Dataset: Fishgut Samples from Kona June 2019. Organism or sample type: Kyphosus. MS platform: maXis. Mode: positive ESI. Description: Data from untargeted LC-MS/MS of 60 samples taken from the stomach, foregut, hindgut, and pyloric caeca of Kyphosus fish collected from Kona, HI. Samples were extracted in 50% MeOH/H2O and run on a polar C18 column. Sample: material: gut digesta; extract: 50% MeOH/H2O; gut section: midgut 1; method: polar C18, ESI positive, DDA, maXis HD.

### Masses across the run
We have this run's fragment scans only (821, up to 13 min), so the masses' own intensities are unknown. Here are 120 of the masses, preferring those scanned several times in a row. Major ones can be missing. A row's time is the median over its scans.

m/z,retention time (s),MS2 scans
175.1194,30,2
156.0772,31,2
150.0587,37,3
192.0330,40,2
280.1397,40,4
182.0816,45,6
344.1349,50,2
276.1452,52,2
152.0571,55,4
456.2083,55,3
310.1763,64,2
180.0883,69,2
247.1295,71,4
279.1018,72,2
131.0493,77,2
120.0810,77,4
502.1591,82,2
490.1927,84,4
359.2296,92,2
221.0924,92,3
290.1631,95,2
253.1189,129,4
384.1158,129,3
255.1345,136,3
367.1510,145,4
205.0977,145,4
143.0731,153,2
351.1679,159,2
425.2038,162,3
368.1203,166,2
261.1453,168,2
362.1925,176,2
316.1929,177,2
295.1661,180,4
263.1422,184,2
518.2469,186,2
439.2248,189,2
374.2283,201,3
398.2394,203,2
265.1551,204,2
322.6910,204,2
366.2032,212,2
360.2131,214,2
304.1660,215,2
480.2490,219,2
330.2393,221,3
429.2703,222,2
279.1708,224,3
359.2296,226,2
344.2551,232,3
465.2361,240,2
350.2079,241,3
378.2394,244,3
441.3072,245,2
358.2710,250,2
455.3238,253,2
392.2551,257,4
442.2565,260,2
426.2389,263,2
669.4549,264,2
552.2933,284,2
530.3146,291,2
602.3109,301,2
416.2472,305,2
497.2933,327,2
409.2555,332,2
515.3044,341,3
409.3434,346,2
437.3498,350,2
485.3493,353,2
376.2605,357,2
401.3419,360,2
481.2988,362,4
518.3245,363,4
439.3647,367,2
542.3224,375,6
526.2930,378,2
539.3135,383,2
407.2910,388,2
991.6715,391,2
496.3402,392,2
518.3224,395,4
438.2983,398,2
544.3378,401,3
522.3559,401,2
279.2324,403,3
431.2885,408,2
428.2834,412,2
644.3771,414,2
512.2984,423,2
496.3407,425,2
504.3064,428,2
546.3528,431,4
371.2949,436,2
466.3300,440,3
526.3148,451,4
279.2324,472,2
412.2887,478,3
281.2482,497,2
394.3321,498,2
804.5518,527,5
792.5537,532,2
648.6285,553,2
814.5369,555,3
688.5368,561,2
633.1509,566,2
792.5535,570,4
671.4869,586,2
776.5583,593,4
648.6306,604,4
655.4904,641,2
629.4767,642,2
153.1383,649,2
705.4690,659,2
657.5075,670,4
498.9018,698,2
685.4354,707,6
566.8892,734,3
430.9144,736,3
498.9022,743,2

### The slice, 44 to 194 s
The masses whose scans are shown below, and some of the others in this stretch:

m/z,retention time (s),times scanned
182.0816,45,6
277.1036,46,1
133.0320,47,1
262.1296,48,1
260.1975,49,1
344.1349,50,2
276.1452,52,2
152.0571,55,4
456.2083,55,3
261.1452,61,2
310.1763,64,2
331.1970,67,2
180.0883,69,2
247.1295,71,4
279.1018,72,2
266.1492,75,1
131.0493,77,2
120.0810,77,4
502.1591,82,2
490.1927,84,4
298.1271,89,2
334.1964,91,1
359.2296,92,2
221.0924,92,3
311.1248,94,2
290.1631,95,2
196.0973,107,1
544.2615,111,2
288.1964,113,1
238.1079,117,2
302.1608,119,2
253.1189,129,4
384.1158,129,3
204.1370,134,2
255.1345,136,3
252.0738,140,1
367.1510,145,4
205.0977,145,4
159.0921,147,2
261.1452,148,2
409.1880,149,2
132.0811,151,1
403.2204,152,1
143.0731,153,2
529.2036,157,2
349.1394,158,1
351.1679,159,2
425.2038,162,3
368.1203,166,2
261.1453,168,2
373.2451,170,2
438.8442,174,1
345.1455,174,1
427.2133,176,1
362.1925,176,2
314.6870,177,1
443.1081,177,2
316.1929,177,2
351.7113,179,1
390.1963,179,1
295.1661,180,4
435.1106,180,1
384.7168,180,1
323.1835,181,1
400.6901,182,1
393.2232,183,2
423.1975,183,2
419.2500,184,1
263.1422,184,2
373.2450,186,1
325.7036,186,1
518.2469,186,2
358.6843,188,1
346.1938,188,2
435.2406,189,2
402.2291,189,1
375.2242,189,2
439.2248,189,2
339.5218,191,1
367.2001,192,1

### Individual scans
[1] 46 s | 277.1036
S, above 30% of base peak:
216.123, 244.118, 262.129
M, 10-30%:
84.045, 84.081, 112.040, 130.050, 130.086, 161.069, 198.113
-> Low-mass fragments fit 130.050 C5H8NO3+, 112.040 C5H6NO2+, 84.081 C5H10N+, 84.045 C4H6NO+. Commonly read as 84.045 (glutamate or glutamine fragment), though other structures fit.

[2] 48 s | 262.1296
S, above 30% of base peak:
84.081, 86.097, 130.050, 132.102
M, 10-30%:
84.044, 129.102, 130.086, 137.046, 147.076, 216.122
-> Likely formula C11H19NO6 ([M+H]+, ion C11H20NO6+). (p = 0.82). Class: Carboxylic acids and derivatives.
Fragment ions:
- 84.044 C4H6NO+
- 84.081 C5H10N+
- 86.097 C5H12N+
- 130.050 C5H8NO3+
- 130.086 C6H12NO2+
- 132.102 C6H14NO2+
- 216.122 C10H18NO4+ loss of CH2O2

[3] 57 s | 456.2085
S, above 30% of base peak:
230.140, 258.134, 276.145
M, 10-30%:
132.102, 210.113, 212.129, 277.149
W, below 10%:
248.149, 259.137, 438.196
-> Likely formula C18H33NO12 ([M+H]+, ion C18H34NO12+). (p = 0.98).
Fragment ions:
- 132.102 C6H14NO2+
- 210.113 C11H16NO3+
- 212.129 C11H18NO3+
- 230.140 C11H20NO4+
- 248.149 C11H22NO5+
- 258.134 C12H20NO5+
- 276.145 C12H22NO6+
- 438.196 C18H32NO11+ loss of H2O
Candidates for C18H33NO12 [M+H]+, with the chance of each:
- CC(C)CC(NCC1(O)OCC(O)C(OC2OC(CO)C(O)C(O)C2O)C1O)C(=O)O 0.23
- CC(C)CC(NCC1(O)OC(CO)C(OC2OC(CO)C(O)C(O)C2O)C1O)C(=O)O 0.13
- something else 0.64

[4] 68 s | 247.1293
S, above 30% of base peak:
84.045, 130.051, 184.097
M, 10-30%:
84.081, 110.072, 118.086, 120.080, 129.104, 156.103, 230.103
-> Likely formula C10H18N2O5 ([M+H]+, ion C10H19N2O5+). (p = 0.98). Class: Carboxylic acids and derivatives.
Fragment ions:
- 84.045 C4H6NO+
- 84.081 C5H10N+
- 118.086 C5H12NO2+
- 130.051 C5H8NO3+
- 156.103 C8H14NO2+ loss of C2H5NO3
- 184.097 C9H14NO3+ loss of CH5NO2
- 230.103 C10H16NO5+ loss of NH3
Candidates for C10H18N2O5 [M+H]+, with the chance of each:
- gamma-glutamylvaline, CC(C)C(NC(=O)CCC(N)C(=O)O)C(=O)O 0.45
- 2-amino-5-[[(1S)-1-carboxybutyl]amino]-5-oxopentanoic acid, CCCC(NC(=O)CCC(N)C(=O)O)C(=O)O 0.05
- something else 0.50

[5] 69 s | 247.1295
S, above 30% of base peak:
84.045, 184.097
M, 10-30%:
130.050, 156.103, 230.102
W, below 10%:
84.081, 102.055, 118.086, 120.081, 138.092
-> Level 3: related to the [M+H]+ ion of Glutamylglycine, NC(CCC(=O)NCC(=O)O)C(=O)O, with +C3H6 (+42.0470 Da). So [M+H]+ of C10H18N2O5. The formula is firmer than the structure.
Fragment ions:
- 84.045 C4H6NO+
- 102.055 C4H8NO2+
- 118.086 C5H12NO2+
- 130.050 C5H8NO3+
- 138.092 C8H12NO+
- 156.103 C8H14NO2+ loss of C2H5NO3
- 184.097 C9H14NO3+ loss of CH5NO2
- 230.102 C10H16NO5+ loss of NH3

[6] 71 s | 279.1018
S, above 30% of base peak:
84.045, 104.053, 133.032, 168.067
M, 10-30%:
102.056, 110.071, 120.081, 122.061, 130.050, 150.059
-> Level 3: C10H18N2O5S | [M+H]+ | gamma-Glutamylmethionine or isomer | N(C(=O)CCC(N)C(=O)O)C(CCSC)C(=O)O. Compound class: Carboxylic acids and derivatives.
Fragment ions:
- 84.045 C4H6NO+
- 102.056 C4H8NO2+
- 104.053 C4H10NS+
- 122.061 C7H8NO+
- 130.050 C5H8NO3+
- 133.032 C5H9O2S+
- 150.059 C5H12NO2S+
- 168.067 C8H10NO3+

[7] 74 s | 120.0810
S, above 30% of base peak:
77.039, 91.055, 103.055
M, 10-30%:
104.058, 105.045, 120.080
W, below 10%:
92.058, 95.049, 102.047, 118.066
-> Ion formula C8H10N+; adduct and structure open. May be an in-source fragment. (p = 1.00).
Fragment ions:
- 77.039 C6H5+ loss of C2H5N
- 91.055 C7H7+ loss of CH3N
- 103.055 C8H7+ loss of NH3

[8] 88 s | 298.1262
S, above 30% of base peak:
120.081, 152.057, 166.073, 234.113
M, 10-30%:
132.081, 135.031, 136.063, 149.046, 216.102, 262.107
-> Low-mass fragments fit 132.081 C9H10N+.

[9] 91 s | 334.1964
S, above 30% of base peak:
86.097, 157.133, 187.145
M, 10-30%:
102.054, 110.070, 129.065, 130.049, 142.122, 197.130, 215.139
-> Likely formula C14H27N3O6 ([M+H]+, ion C14H28N3O6+). This scan alone may not settle the call. (p = 0.88).
Fragment ions:
- 86.097 C5H12N+
- 130.049 C5H8NO3+
- 142.122 C8H16NO+
- 157.133 C8H17N2O+
- 187.145 C9H19N2O2+
- 197.130 C10H17N2O2+
- 215.139 C10H19N2O3+
Candidates for C14H27N3O6 [M+H]+, with the chance of each:
- Leu-Thr-Thr, CC(C)CC(N)C(=O)NC(C(=O)NC(C(=O)O)C(C)O)C(C)O 0.12
- Ile-Thr-Thr, CCC(C)C(N)C(=O)NC(C(=O)NC(C(=O)O)C(C)O)C(C)O 0.07
- something else 0.81

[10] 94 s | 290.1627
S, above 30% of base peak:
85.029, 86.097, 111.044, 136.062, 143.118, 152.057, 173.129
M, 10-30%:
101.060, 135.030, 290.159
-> Low-mass fragments fit 86.097 C5H12N+, 85.029 C4H5O2+. Commonly read as 86.097 (leucine or isoleucine immonium), though other structures fit.

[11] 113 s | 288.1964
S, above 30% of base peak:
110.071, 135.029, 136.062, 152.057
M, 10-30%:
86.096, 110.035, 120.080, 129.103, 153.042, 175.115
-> Low-mass fragments fit 110.071 C5H8N3+. Commonly read as 110.071 (histidine immonium), though other structures fit.

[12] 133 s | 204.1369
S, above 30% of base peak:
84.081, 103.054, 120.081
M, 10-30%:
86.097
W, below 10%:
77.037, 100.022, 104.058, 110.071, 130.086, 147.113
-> Low-mass fragments fit 103.054 C8H7+, 86.097 C5H12N+, 84.081 C5H10N+. Commonly read as 86.097 (leucine or isoleucine immonium), 84.081 (lysine or pipecolate immonium), though other structures fit.

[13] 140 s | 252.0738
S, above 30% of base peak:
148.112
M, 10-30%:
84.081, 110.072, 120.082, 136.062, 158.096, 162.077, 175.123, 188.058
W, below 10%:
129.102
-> Mass differences fit CH2O2 + H2O to 188.058. Low-mass fragments fit 84.081 C5H10N+. Commonly read as 84.081 (lysine or pipecolate immonium), though other structures fit.

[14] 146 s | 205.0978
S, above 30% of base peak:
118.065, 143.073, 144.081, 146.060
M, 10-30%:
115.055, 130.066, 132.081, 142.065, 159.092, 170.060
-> [M+H]+ of Tryptophan (C11H12N2O2); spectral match. NC(Cc1c[nH]c2ccccc12)C(=O)O. (Organoheterocyclic compounds > Indoles and derivatives).
Fragment ions:
- 115.055 C9H7+ loss of C2H6N2O2
- 118.065 C8H8N+ loss of C3H5NO2
- 130.066 C9H8N+ indolylmethyl (quinolinium)
- 132.081 C9H10N+ loss of C2H3NO2
- 142.065 C10H8N+ loss of CH5NO2
- 143.073 C10H9N+•
- 144.081 C10H10N+ loss of CH3NO2
- 146.060 C9H8NO+ loss of C2H5NO
- 159.092 C10H11N2+ tryptophan immonium
- 170.060 C11H8NO+ loss of H2O + NH3

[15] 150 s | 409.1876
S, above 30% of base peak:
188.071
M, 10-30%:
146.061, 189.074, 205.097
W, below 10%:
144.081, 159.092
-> Elutes with scan 14, and together they fit one molecule, C11H12N2O2, as [M+H]+ there and [2M+H]+ here. So this ion is probably C22H25N4O4+.
Fragment ions:
- 144.081 C10H10N+
- 146.061 C9H8NO+
- 159.092 C10H11N2+
- 188.071 C11H10NO2+
- 205.097 C11H13N2O2+

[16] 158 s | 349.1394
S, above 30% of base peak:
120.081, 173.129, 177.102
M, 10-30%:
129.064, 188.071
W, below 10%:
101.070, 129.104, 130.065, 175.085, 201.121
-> Ion formula probably C17H21N2O6+. (p = 0.52). Class: Carboxylic acids and derivatives.
Fragment ions:
- 101.070 C4H9N2O+
- 130.065 C9H8N+
- 177.102 C10H13N2O+
- 188.071 C11H10NO2+

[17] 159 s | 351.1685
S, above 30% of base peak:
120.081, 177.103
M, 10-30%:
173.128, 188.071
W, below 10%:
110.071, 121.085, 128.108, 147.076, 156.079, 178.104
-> Likely formula C16H22N4O5 ([M+H]+, ion C16H23N4O5+). (p = 0.71).
Fragment ions:
- 110.071 C5H8N3+
- 128.108 C7H14NO+
- 147.076 C5H11N2O3+
- 173.128 C8H17N2O2+
- 177.103 C10H13N2O+
- 188.071 C11H10NO2+
Candidates for C16H22N4O5 [M+H]+, with the chance of each:
- CC(NC(=O)C(Cc1ccccc1)NC(=O)CN)C(=O)NCC(=O)O (in silico) 0.09
- Gly-Phe-Gln, NCC(=O)NC(Cc1ccccc1)C(=O)NC(CCC(N)=O)C(=O)O 0.08
- something else 0.83

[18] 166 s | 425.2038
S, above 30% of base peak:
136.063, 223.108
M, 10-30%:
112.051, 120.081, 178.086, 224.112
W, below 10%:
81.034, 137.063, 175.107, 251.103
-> Likely formula C19H28N4O7 ([M+H]+, ion C19H29N4O7+). (p = 0.87). Class: Polypeptides. This scan alone may not settle the call.
Fragment ions:
- 81.034 C5H5O+
- 112.051 C4H6N3O+
- 136.063 C7H8N2O+•
- 178.086 C10H12NO2+
- 223.108 C11H15N2O3+
- 251.103 C12H15N2O4+
Candidates for C19H28N4O7 [M+H]+, with the chance of each:
- CC(C)C(NC(=O)CNC(=O)C(Cc1ccc(O)cc1)NC(=O)C(N)CO)C(=O)O (in silico) 0.07
- CC(C)C(NC(=O)C(Cc1ccc(O)cc1)NC(=O)C(N)CO)C(=O)NCC(=O)O (in silico) 0.05
- something else 0.88

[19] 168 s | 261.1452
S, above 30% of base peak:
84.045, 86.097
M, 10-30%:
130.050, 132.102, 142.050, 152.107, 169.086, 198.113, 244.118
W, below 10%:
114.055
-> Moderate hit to gamma-Glutamylleucine, CC(C)CC(NC(=O)CCC(N)C(=O)O)C(=O)O; C11H20N2O5 as [M+H]+. The formula is firmer than the structure. Class: Carboxylic acids and derivatives.
Fragment ions:
- 84.045 C4H6NO+
- 86.097 C5H12N+
- 114.055 C5H8NO2+
- 130.050 C5H8NO3+
- 132.102 C6H14NO2+
- 142.050 C6H8NO3+
- 152.107 C9H14NO+
- 198.113 C10H16NO3+ loss of CH5NO2

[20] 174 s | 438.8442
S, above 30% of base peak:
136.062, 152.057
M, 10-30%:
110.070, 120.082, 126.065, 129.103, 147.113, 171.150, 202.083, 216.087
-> Low-mass fragments fit 171.150 C9H19N2O+, 147.113 C6H15N2O2+, 126.065 C5H8N3O+.

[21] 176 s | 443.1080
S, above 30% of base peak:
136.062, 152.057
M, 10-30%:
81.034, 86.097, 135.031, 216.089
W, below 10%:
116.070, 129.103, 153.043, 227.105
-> Low-mass fragments fit 116.070 C5H10NO2+, 86.097 C5H12N+, 81.034 C5H5O+. Commonly read as 86.097 (leucine or isoleucine immonium), though other structures fit.

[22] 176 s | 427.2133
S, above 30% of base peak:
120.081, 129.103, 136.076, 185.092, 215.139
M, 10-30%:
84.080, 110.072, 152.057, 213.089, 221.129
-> Low-mass fragments fit 136.076 C8H10NO+, 84.080 C5H10N+. Commonly read as 136.076 (tyrosine immonium), 84.080 (lysine or pipecolate immonium), though other structures fit.

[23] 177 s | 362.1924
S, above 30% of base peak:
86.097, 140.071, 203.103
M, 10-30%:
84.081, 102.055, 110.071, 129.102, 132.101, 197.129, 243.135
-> Likely formula C15H27N3O7 ([M+H]+, ion C15H28N3O7+). (p = 0.93).
Fragment ions:
- 84.081 C5H10N+
- 86.097 C5H12N+
- 102.055 C4H8NO2+
- 110.071 C5H8N3+
- 132.101 C6H14NO2+
- 140.071 C7H10NO2+
- 197.129 C10H17N2O2+
- 203.103 C8H15N2O4+
- 243.135 C11H19N2O4+
Candidates for C15H27N3O7 [M+H]+, with the chance of each:
- Thr-Glu-Leu, CC(C)CC(NC(=O)C(CCC(=O)O)NC(=O)C(N)C(C)O)C(=O)O 0.16
- Thr-Glu-Ile, CCC(C)C(NC(=O)C(CCC(=O)O)NC(=O)C(N)C(C)O)C(=O)O 0.14
- something else 0.70

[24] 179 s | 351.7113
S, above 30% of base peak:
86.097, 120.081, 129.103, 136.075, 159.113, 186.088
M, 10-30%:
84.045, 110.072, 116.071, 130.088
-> Low-mass fragments fit 116.071 C5H10NO2+, 86.097 C5H12N+, 84.045 C4H6NO+. Commonly read as 86.097 (leucine or isoleucine immonium), 84.045 (glutamate or glutamine fragment), though other structures fit.

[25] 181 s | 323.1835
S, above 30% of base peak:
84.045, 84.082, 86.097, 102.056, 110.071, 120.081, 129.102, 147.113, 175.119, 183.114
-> Formula candidates: C14H23N6O3+ 0.09. Low-mass fragments fit 147.113 C6H15N2O2+, 110.071 C5H8N3+, 102.056 C4H8NO2+, 86.097 C5H12N+, 84.082 C5H10N+, 84.045 C4H6NO+. Commonly read as 110.071 (histidine immonium), 86.097 (leucine or isoleucine immonium), 84.082 (lysine or pipecolate immonium), though other structures fit.

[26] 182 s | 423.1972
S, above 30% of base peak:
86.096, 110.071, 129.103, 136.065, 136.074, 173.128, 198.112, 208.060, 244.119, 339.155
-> Low-mass fragments fit 110.071 C5H8N3+, 86.096 C5H12N+. Commonly read as 110.071 (histidine immonium), 86.096 (leucine or isoleucine immonium), though other structures fit.

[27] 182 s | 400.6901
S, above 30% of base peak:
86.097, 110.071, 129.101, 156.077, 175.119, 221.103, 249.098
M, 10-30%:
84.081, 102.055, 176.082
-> Low-mass fragments fit 102.055 C4H8NO2+, 86.097 C5H12N+, 84.081 C5H10N+. Commonly read as 86.097 (leucine or isoleucine immonium), 84.081 (lysine or pipecolate immonium), though other structures fit.

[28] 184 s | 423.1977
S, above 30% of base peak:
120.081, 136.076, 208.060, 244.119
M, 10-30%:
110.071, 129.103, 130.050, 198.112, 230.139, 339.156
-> Ion formula probably C17H31N2O10+. The call may need more than this one scan. (p = 0.64).
Fragment ions:
- 130.050 C5H8NO3+
- 136.076 C8H10NO+
- 198.112 C10H16NO3+
- 208.060 C10H10NO4+
- 230.139 C11H20NO4+
- 244.119 C11H18NO5+
- 339.156 C16H23N2O6+

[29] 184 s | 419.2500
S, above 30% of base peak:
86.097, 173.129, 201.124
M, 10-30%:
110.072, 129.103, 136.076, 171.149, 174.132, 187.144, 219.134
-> Likely formula C18H34N4O7 ([M+H]+, ion C18H35N4O7+). (p = 0.84).
Fragment ions:
- 86.097 C5H12N+
- 110.072 C5H8N3+
- 136.076 C8H10NO+
- 171.149 C9H19N2O+
- 173.129 C8H17N2O2+
- 187.144 C9H19N2O2+
- 201.124 C9H17N2O3+
- 219.134 C9H19N2O4+

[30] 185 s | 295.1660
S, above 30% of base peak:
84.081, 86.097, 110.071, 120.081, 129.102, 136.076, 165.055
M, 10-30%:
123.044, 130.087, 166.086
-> [M+H]+ of C15H22N2O4; probably H-Leu-Tyr-OH, CC(C)CC(N)C(=O)NC(Cc1ccc(O)cc1)C(=O)O or a near isomer. (p = 0.78). Class: Carboxylic acids and derivatives.
Fragment ions:
- 84.081 C5H10N+
- 86.097 C5H12N+
- 123.044 C7H7O2+
- 130.087 C6H12NO2+
- 136.076 C8H10NO+
- 165.055 C9H9O3+
- 166.086 C9H12NO2+
Candidates for C15H22N2O4 [M+H]+, with the chance of each:
- H-Leu-Tyr-OH, CC(C)CC(N)C(=O)NC(Cc1ccc(O)cc1)C(=O)O 0.12
- 2-(6-aminohexanoylamino)-3-(4-hydroxyphenyl)propanoic acid, NCCCCCC(=O)NC(Cc1ccc(O)cc1)C(=O)O 0.05
- something else 0.83

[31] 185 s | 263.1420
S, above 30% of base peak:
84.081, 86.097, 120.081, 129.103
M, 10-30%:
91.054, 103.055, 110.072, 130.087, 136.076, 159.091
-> Formula candidates: C11H23N2O3S+ 0.36. Low-mass fragments fit 130.087 C6H12NO2+, 103.055 C8H7+, 91.054 C7H7+, 86.097 C5H12N+, 84.081 C5H10N+. Commonly read as 91.054 (benzyl or tropylium), 86.097 (leucine or isoleucine immonium), 84.081 (lysine or pipecolate immonium), though other structures fit.

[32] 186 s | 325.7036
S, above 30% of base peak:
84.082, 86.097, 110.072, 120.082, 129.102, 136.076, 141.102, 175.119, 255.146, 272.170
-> Low-mass fragments fit 86.097 C5H12N+, 84.082 C5H10N+. Commonly read as 86.097 (leucine or isoleucine immonium), 84.082 (lysine or pipecolate immonium), though other structures fit.

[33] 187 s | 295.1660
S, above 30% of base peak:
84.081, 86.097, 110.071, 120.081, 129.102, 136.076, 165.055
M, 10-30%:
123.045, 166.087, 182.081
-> Tentatively H-Leu-Tyr-OH, CC(C)CC(N)C(=O)NC(Cc1ccc(O)cc1)C(=O)O or a related isomer (C15H22N2O4, [M+H]+). (p = 0.54). Class: Carboxylic acids and derivatives.
Fragment ions:
- 84.081 C5H10N+
- 86.097 C5H12N+
- 123.045 C7H7O2+
- 136.076 C8H10NO+
- 165.055 C9H9O3+
- 166.087 C9H12NO2+
- 182.081 C9H12NO3+

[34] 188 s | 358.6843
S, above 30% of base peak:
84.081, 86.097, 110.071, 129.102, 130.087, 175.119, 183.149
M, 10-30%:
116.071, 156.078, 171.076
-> Low-mass fragments fit 130.087 C6H12NO2+, 116.071 C5H10NO2+, 110.071 C5H8N3+, 86.097 C5H12N+, 84.081 C5H10N+. Commonly read as 110.071 (histidine immonium), 86.097 (leucine or isoleucine immonium), 84.081 (lysine or pipecolate immonium), though other structures fit.

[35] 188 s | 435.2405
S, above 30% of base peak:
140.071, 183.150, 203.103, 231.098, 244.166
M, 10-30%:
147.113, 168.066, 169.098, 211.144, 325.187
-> Reads as magnesium adduct ion (MgC15H38N3O8Na+). (p = 0.59)

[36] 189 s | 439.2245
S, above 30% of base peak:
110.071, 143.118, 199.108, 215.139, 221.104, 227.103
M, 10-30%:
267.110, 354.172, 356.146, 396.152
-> Low-mass fragments fit 110.071 C5H8N3+. Commonly read as 110.071 (histidine immonium), though other structures fit.

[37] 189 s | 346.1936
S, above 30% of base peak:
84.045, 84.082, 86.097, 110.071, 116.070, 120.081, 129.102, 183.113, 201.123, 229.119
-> Low-mass fragments fit 116.070 C5H10NO2+, 110.071 C5H8N3+, 86.097 C5H12N+, 84.082 C5H10N+, 84.045 C4H6NO+. Commonly read as 110.071 (histidine immonium), 86.097 (leucine or isoleucine immonium), 84.082 (lysine or pipecolate immonium), though other structures fit.

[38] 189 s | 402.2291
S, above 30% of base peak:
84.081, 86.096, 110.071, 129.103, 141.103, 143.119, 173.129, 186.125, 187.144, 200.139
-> Low-mass fragments fit 143.119 C7H15N2O+, 141.103 C7H13N2O+, 110.071 C5H8N3+, 86.096 C5H12N+, 84.081 C5H10N+. Commonly read as 110.071 (histidine immonium), 86.096 (leucine or isoleucine immonium), 84.081 (lysine or pipecolate immonium), though other structures fit.

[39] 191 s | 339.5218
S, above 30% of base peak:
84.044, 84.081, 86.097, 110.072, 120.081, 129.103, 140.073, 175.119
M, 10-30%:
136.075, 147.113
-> Low-mass fragments fit 86.097 C5H12N+, 84.081 C5H10N+, 84.044 C4H6NO+. Commonly read as 84.081 (lysine or pipecolate immonium), 84.044 (glutamate or glutamine fragment), though other structures fit.

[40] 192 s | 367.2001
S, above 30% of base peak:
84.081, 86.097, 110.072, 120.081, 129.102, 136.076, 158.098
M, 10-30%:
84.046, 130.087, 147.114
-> Low-mass fragments fit 130.087 C6H12NO2+, 86.097 C5H12N+, 84.081 C5H10N+. Commonly read as 86.097 (leucine or isoleucine immonium), 84.081 (lysine or pipecolate immonium), though other structures fit.

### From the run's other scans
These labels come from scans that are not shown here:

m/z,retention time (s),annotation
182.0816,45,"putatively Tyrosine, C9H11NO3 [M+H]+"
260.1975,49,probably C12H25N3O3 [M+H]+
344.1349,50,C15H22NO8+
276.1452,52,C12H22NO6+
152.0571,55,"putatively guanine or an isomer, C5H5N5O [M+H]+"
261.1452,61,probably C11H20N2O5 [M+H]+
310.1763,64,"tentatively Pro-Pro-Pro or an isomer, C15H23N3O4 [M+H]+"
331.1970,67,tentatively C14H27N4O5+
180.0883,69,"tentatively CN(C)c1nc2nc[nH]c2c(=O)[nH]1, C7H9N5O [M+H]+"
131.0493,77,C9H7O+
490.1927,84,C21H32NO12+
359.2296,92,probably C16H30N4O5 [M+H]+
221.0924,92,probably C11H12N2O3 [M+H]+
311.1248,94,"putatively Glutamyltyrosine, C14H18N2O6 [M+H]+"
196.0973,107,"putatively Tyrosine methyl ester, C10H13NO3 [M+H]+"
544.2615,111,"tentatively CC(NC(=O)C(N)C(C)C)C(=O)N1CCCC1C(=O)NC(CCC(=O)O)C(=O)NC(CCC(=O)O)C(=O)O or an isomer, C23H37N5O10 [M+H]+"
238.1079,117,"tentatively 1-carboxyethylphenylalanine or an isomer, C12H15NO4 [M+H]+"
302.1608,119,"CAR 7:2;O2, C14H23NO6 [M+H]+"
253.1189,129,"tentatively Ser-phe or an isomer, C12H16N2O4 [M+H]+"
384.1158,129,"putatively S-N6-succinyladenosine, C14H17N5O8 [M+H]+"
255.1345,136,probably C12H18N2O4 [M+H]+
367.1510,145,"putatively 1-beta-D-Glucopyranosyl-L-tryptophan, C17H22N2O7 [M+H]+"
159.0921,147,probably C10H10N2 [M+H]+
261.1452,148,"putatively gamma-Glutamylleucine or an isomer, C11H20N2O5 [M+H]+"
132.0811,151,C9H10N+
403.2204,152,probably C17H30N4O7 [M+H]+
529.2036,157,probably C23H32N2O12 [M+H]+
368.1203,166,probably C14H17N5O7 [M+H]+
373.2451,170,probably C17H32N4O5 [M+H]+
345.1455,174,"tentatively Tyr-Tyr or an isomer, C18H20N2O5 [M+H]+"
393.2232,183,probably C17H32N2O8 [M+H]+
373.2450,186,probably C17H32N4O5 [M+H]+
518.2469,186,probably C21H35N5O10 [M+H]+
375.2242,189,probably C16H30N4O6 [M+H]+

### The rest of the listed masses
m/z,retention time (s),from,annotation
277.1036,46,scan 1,unknown
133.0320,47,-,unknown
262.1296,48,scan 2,probably C11H19NO6 [M+H]+
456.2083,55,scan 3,probably C18H33NO12 [M+H]+
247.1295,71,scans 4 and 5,probably C10H18N2O5 [M+H]+
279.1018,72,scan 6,"tentatively gamma-Glutamylmethionine or an isomer, C10H18N2O5S [M+H]+"
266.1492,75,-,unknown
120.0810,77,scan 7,C8H10N+
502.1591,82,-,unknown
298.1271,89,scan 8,unknown
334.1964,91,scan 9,probably C14H27N3O6 [M+H]+
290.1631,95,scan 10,unknown
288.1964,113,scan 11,unknown
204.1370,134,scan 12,unknown
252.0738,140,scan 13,unknown
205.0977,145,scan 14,"putatively Tryptophan, C11H12N2O2 [M+H]+"
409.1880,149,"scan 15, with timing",probably [2M+H]+ of the molecule that gives 205.0977 (putatively Tryptophan)
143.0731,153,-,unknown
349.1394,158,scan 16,tentatively C17H21N2O6+
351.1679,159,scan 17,probably C16H22N4O5 [M+H]+
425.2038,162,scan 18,probably C19H28N4O7 [M+H]+
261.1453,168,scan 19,"tentatively gamma-Glutamylleucine or an isomer, C11H20N2O5 [M+H]+"
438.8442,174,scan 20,unknown
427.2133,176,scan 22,unknown
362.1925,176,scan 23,probably C15H27N3O7 [M+H]+
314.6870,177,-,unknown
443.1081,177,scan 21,unknown
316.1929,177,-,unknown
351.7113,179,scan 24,unknown
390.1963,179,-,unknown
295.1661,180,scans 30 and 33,"likely H-Leu-Tyr-OH or an isomer, C15H22N2O4 [M+H]+"
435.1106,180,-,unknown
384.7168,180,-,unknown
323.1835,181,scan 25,unknown
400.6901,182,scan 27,unknown
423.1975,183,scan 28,tentatively C17H31N2O10+
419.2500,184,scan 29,probably C18H34N4O7 [M+H]+
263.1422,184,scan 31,unknown
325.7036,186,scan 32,unknown
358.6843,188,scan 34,unknown
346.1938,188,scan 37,unknown
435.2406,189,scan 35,probably a magnesium adduct ion
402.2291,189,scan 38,unknown
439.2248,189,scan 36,unknown
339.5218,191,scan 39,unknown
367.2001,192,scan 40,unknown

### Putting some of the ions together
- At 145 s, 2 masses probably come from one molecule, putatively Tryptophan (C11H12N2O2): 205.0977 [M+H]+ and 409.1880 [2M+H]+.